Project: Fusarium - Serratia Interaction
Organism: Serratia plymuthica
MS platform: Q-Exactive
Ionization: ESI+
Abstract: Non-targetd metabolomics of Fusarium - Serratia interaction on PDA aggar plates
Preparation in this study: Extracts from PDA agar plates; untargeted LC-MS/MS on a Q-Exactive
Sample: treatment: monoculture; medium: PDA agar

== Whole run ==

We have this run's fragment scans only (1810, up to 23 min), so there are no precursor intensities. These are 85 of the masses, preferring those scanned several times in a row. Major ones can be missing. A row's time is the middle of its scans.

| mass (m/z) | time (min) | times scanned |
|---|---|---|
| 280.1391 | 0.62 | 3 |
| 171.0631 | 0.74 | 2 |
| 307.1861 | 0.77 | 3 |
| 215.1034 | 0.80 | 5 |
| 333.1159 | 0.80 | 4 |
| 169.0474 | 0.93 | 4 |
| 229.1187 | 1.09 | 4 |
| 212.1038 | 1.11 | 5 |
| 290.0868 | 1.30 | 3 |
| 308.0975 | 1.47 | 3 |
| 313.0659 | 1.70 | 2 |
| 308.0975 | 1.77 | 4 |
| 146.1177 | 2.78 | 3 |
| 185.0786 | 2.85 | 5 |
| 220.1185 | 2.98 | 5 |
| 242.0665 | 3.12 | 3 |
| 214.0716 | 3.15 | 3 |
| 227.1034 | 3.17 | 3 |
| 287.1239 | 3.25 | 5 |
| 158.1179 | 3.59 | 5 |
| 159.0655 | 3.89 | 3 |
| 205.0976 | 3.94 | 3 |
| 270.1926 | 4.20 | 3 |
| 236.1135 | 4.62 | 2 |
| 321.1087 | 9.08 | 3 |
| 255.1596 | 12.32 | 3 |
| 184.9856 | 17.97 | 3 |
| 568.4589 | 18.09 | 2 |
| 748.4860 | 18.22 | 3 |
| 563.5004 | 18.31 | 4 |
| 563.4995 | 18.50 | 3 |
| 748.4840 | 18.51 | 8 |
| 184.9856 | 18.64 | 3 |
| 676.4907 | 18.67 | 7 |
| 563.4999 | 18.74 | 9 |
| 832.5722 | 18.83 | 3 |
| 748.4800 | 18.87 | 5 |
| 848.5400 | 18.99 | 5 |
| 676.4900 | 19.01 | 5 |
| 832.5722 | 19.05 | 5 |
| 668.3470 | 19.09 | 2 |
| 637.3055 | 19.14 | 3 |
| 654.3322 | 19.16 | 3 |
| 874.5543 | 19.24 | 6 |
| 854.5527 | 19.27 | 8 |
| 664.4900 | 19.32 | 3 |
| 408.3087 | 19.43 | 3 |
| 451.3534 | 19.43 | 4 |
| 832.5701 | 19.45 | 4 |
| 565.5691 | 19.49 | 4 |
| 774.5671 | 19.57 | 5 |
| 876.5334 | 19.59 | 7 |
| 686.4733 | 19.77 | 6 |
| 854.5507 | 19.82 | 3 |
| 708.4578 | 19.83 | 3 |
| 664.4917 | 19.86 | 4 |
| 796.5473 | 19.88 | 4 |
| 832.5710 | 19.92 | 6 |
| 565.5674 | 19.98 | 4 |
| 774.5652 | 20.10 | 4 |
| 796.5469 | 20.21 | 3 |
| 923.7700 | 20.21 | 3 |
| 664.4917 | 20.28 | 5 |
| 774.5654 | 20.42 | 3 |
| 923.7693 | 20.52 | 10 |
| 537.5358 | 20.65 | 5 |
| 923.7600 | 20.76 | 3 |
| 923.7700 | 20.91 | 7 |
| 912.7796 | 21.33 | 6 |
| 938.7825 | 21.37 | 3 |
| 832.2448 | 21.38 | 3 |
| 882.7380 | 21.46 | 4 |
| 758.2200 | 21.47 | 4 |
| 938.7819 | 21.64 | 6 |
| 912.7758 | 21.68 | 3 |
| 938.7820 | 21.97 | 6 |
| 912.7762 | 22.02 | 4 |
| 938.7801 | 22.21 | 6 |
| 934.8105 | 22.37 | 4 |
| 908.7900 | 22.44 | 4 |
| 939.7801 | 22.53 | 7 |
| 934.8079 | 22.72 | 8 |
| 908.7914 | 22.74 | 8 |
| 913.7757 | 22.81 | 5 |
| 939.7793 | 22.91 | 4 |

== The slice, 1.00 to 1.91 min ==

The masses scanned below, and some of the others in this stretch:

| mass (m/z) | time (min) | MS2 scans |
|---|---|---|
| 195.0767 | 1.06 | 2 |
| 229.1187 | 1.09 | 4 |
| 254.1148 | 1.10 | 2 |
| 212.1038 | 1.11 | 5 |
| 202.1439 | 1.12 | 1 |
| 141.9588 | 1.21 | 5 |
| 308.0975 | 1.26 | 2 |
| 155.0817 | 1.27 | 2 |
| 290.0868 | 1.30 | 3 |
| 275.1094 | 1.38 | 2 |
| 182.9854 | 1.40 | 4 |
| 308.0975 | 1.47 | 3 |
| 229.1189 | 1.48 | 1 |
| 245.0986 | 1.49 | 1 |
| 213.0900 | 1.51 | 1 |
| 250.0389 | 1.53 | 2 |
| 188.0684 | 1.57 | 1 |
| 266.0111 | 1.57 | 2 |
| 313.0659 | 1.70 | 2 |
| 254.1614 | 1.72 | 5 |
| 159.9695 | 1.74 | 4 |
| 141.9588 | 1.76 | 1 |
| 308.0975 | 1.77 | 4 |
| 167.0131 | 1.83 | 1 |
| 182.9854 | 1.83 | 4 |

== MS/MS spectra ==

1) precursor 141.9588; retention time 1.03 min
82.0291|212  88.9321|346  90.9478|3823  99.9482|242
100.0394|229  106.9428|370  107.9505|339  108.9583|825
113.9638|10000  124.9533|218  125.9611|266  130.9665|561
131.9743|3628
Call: Likely inorganic or metal-containing ion.

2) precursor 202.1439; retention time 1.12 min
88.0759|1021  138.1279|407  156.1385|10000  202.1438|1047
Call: Ion C10H20NO3+, likely [M+H]+ of C10H19NO3; structure open. Class: Carboxylic acids and derivatives.
Peak assignments: 202.1438 C10H20NO3+ (precursor) | 156.1385 C9H18NO+ loss of CH2O2 | 138.1279 C9H16N+ loss of CH2O2 + H2O | 88.0759 C4H10NO+
Ranked candidates for C10H19NO3 [M+H]+: CC(=O)C(C)NC(CC(C)C)C(=O)O (in silico) 8% | CCC(C)C(NC(C)C(C)=O)C(=O)O (in silico) 7% | not listed 85%

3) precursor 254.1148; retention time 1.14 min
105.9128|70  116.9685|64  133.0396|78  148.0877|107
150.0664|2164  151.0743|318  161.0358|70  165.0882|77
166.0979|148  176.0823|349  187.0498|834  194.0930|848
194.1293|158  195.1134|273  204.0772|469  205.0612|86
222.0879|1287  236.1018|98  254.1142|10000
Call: Tentative composition C11H16N3O4+.
Peak assignments: 254.1142 C11H16N3O4+ (precursor) | 236.1018 C11H14N3O3+ loss of H2O | 222.0879 C10H12N3O3+ loss of CH4O | 204.0772 C10H10N3O2+ | 195.1134 C10H15N2O2+ loss of CHNO2 | 194.0930 C9H12N3O2+ loss of C2H4O2 | 187.0498 C10H7N2O2+ | 176.0823 C9H10N3O+ loss of C2H6O3 | 166.0979 C8H12N3O+ loss of C3H4O3 | 151.0743 C7H9N3O+• | 150.0664 C7H8N3O+ | 148.0877 C8H10N3+

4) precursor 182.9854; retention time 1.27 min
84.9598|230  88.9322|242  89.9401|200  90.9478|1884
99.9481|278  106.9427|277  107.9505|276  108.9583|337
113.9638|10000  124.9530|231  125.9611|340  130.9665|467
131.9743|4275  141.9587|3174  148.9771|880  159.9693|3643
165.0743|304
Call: Likely inorganic or metal-containing ion.

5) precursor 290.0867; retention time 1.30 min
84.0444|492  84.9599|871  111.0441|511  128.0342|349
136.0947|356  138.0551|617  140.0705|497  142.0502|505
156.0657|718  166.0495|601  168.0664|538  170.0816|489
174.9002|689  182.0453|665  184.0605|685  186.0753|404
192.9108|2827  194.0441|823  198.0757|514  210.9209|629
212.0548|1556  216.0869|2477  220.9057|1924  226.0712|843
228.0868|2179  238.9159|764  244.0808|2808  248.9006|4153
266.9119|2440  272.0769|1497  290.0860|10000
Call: Tentative composition C11H16NO8+. A better scan would help confirm this.
Peak assignments: 290.0860 C11H16NO8+ (precursor) | 272.0769 C11H14NO7+ loss of H2O | 244.0808 C10H14NO6+ loss of CH2O2 | 228.0868 C10H14NO5+ loss of CH2O3 | 226.0712 C10H12NO5+ loss of CH2O2 + H2O | 216.0869 C9H14NO5+ loss of C2H2O3 | 212.0548 C9H10NO5+ loss of C2H6O3 | 198.0757 C9H12NO4+ loss of C2H4O4 | 194.0441 C9H8NO4+ | 186.0753 C8H12NO4+ | 184.0605 C8H10NO4+ | 182.0453 C8H8NO4+ | 170.0816 C8H12NO3+ | 168.0664 C8H10NO3+ | 166.0495 C8H8NO3+ | 156.0657 C7H10NO3+ | 142.0502 C6H8NO3+ | 140.0705 C7H10NO2+ | 138.0551 C7H8NO2+ | 128.0342 C5H6NO3+ | 111.0441 C6H7O2+ | 84.0444 C4H6NO+

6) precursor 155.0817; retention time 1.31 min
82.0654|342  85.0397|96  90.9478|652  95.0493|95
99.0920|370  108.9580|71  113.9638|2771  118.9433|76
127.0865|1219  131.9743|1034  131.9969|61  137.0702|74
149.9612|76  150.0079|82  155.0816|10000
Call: Ion C7H11N2O2+, likely [M+H]+ of C7H10N2O2; structure open.

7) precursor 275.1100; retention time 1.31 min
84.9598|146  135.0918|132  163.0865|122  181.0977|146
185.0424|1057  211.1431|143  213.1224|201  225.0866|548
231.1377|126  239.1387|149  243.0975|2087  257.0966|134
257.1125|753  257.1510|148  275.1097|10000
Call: Tentative composition C10H20NaO7+. A better scan would help confirm this.

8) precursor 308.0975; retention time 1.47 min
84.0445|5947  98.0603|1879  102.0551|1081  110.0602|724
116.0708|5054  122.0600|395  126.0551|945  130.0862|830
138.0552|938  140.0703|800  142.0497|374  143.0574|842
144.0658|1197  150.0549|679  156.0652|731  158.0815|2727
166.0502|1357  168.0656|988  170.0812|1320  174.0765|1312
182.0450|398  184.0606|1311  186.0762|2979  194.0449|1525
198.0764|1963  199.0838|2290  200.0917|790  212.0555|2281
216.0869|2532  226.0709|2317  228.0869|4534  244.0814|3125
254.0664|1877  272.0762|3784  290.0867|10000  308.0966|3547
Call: The ion is C11H18NO9+.
Peak assignments: 308.0966 C11H18NO9+ (precursor) | 290.0867 C11H16NO8+ loss of H2O | 272.0762 C11H14NO7+ loss of 2 H2O | 254.0664 C11H12NO6+ loss of 3 H2O | 244.0814 C10H14NO6+ loss of CH2O2 + H2O | 228.0869 C10H14NO5+ loss of CH4O4 | 226.0709 C10H12NO5+ | 216.0869 C9H14NO5+ loss of C2H4O4 | 212.0555 C9H10NO5+ | 200.0917 C9H14NO4+ | 199.0838 C9H13NO4+• | 198.0764 C9H12NO4+ | 194.0449 C9H8NO4+ | 186.0762 C8H12NO4+ | 184.0606 C8H10NO4+ | 174.0765 C7H12NO4+ | 170.0812 C8H12NO3+ | 168.0656 C8H10NO3+ | 166.0502 C8H8NO3+ | 158.0815 C7H12NO3+ | 156.0652 C7H10NO3+ | 150.0549 C8H8NO2+ | 144.0658 C6H10NO3+ | 140.0703 C7H10NO2+ | 138.0552 C7H8NO2+ | 130.0862 C6H12NO2+ | 126.0551 C6H8NO2+ | 116.0708 C5H10NO2+ | 110.0602 C6H8NO+ | 102.0551 C4H8NO2+ | 98.0603 C5H8NO+ | 84.0445 C4H6NO+

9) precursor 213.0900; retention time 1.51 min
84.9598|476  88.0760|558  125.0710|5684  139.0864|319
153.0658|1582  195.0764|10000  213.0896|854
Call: Tentative composition C9H13N2O4+.
Peak assignments: 213.0896 C9H13N2O4+ (precursor) | 195.0764 C9H11N2O3+ loss of H2O | 153.0658 C7H9N2O2+ loss of C2H4O2 | 125.0710 C6H9N2O+ loss of C3H4O3 | 88.0760 C4H10NO+

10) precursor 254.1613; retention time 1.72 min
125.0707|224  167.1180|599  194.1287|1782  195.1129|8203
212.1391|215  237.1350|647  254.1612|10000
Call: [M+H]+ of C11H19N5O2; a weak lead is Verpacamide A, NC(N)=NCCCC1NC(=O)C2CCCN2C1=O or something close to it.
Peak assignments: 254.1612 C11H20N5O2+ (precursor) | 237.1350 C11H17N4O2+ loss of NH3 | 195.1129 C10H15N2O2+ loss of CH5N3 | 194.1287 C10H16N3O+ loss of CH4N2O | 167.1180 C9H15N2O+ loss of C2H5N3O

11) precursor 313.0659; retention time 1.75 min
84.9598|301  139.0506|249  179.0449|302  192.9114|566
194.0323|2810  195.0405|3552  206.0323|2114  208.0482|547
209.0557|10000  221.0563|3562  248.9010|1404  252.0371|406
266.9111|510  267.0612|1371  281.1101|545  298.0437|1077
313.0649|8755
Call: Neutral losses: CH2O2 to 267.0612. Tentative formulas, best first: C12H13N2O8+ 0.54; C8H19NaO9P+ 0.10. If right, neutral C12H12N2O8, [M+H]+. Under C12H13N2O8+: assigned ions: 267.0612 C11H11N2O6+, 221.0563 C10H9N2O4+, 209.0557 C9H9N2O4+, 195.0405 C8H7N2O4+. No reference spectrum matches.

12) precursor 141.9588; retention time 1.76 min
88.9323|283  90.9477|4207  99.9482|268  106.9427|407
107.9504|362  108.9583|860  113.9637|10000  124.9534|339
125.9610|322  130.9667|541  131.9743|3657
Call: Likely inorganic or metal-containing ion.

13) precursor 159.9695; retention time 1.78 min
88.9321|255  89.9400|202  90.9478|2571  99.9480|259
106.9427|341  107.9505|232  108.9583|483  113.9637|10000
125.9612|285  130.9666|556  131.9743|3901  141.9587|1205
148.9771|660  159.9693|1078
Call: Likely inorganic or metal-containing ion.

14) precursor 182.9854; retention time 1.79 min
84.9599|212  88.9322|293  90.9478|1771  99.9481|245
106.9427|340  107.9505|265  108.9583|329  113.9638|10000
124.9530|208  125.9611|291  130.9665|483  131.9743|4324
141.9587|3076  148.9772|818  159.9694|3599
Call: Likely inorganic or metal-containing ion.

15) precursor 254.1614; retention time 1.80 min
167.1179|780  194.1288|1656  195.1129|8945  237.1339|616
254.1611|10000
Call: [M+H]+ of C11H19N5O2; a weak lead is Verpacamide A, NC(N)=NCCCC1NC(=O)C2CCCN2C1=O or something close to it. Class: Carboxylic acids and derivatives.
Peak assignments: 254.1611 C11H20N5O2+ (precursor) | 237.1339 C11H17N4O2+ loss of NH3 | 195.1129 C10H15N2O2+ loss of CH5N3 | 194.1288 C10H16N3O+ loss of CH4N2O | 167.1179 C9H15N2O+ loss of C2H5N3O

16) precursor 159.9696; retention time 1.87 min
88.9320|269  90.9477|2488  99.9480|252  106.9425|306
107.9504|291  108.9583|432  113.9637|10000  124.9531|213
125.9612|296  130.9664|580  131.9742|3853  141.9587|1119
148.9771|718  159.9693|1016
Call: Likely inorganic or metal-containing ion.

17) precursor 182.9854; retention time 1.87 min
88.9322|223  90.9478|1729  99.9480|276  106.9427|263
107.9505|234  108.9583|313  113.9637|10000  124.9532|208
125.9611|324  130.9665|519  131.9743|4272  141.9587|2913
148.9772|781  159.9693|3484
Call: Likely inorganic or metal-containing ion.

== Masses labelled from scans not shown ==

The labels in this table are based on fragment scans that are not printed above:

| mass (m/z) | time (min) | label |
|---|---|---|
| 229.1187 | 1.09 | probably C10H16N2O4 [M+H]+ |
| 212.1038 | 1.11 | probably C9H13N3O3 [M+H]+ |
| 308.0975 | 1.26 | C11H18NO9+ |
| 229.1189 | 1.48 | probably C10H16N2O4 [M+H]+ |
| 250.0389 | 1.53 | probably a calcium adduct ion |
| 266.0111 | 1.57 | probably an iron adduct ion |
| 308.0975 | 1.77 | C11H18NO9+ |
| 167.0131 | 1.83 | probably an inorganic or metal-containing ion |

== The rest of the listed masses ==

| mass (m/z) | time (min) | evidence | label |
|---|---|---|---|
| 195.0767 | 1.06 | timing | probably [M+H-NH3]+ of the molecule that gives 212.1038 (C9H13N3O3) |
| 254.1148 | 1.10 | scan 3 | tentatively C11H16N3O4+ |
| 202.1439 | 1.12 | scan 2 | probably C10H19NO3 [M+H]+ |
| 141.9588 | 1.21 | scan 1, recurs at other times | probably an inorganic or metal-containing ion (perhaps background, or a peak's tail) |
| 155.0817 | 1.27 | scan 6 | probably C7H10N2O2 [M+H]+ |
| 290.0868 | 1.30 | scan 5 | tentatively C11H16NO8+ |
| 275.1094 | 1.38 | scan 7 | tentatively C10H20NaO7+ |
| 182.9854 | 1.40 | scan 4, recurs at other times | probably an inorganic or metal-containing ion (perhaps background, or a peak's tail) |
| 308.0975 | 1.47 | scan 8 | C11H18NO9+ |
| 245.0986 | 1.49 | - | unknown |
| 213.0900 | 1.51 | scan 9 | tentatively C9H13N2O4+ |
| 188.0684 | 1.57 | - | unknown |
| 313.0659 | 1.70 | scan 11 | unknown |
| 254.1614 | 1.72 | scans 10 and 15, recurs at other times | tentatively Verpacamide A or an isomer, C11H19N5O2 [M+H]+ (perhaps background, or a peak's tail) |
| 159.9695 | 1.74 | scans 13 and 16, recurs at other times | probably an inorganic or metal-containing ion (perhaps background, or a peak's tail) |
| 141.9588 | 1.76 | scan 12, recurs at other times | probably an inorganic or metal-containing ion (perhaps background, or a peak's tail) |
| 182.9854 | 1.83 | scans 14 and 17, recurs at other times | probably an inorganic or metal-containing ion (perhaps background, or a peak's tail) |

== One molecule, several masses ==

- At 1.11 min, 2 masses probably come from one molecule, C9H13N3O3: 212.1038 [M+H]+ and 195.0767 [M+H-NH3]+.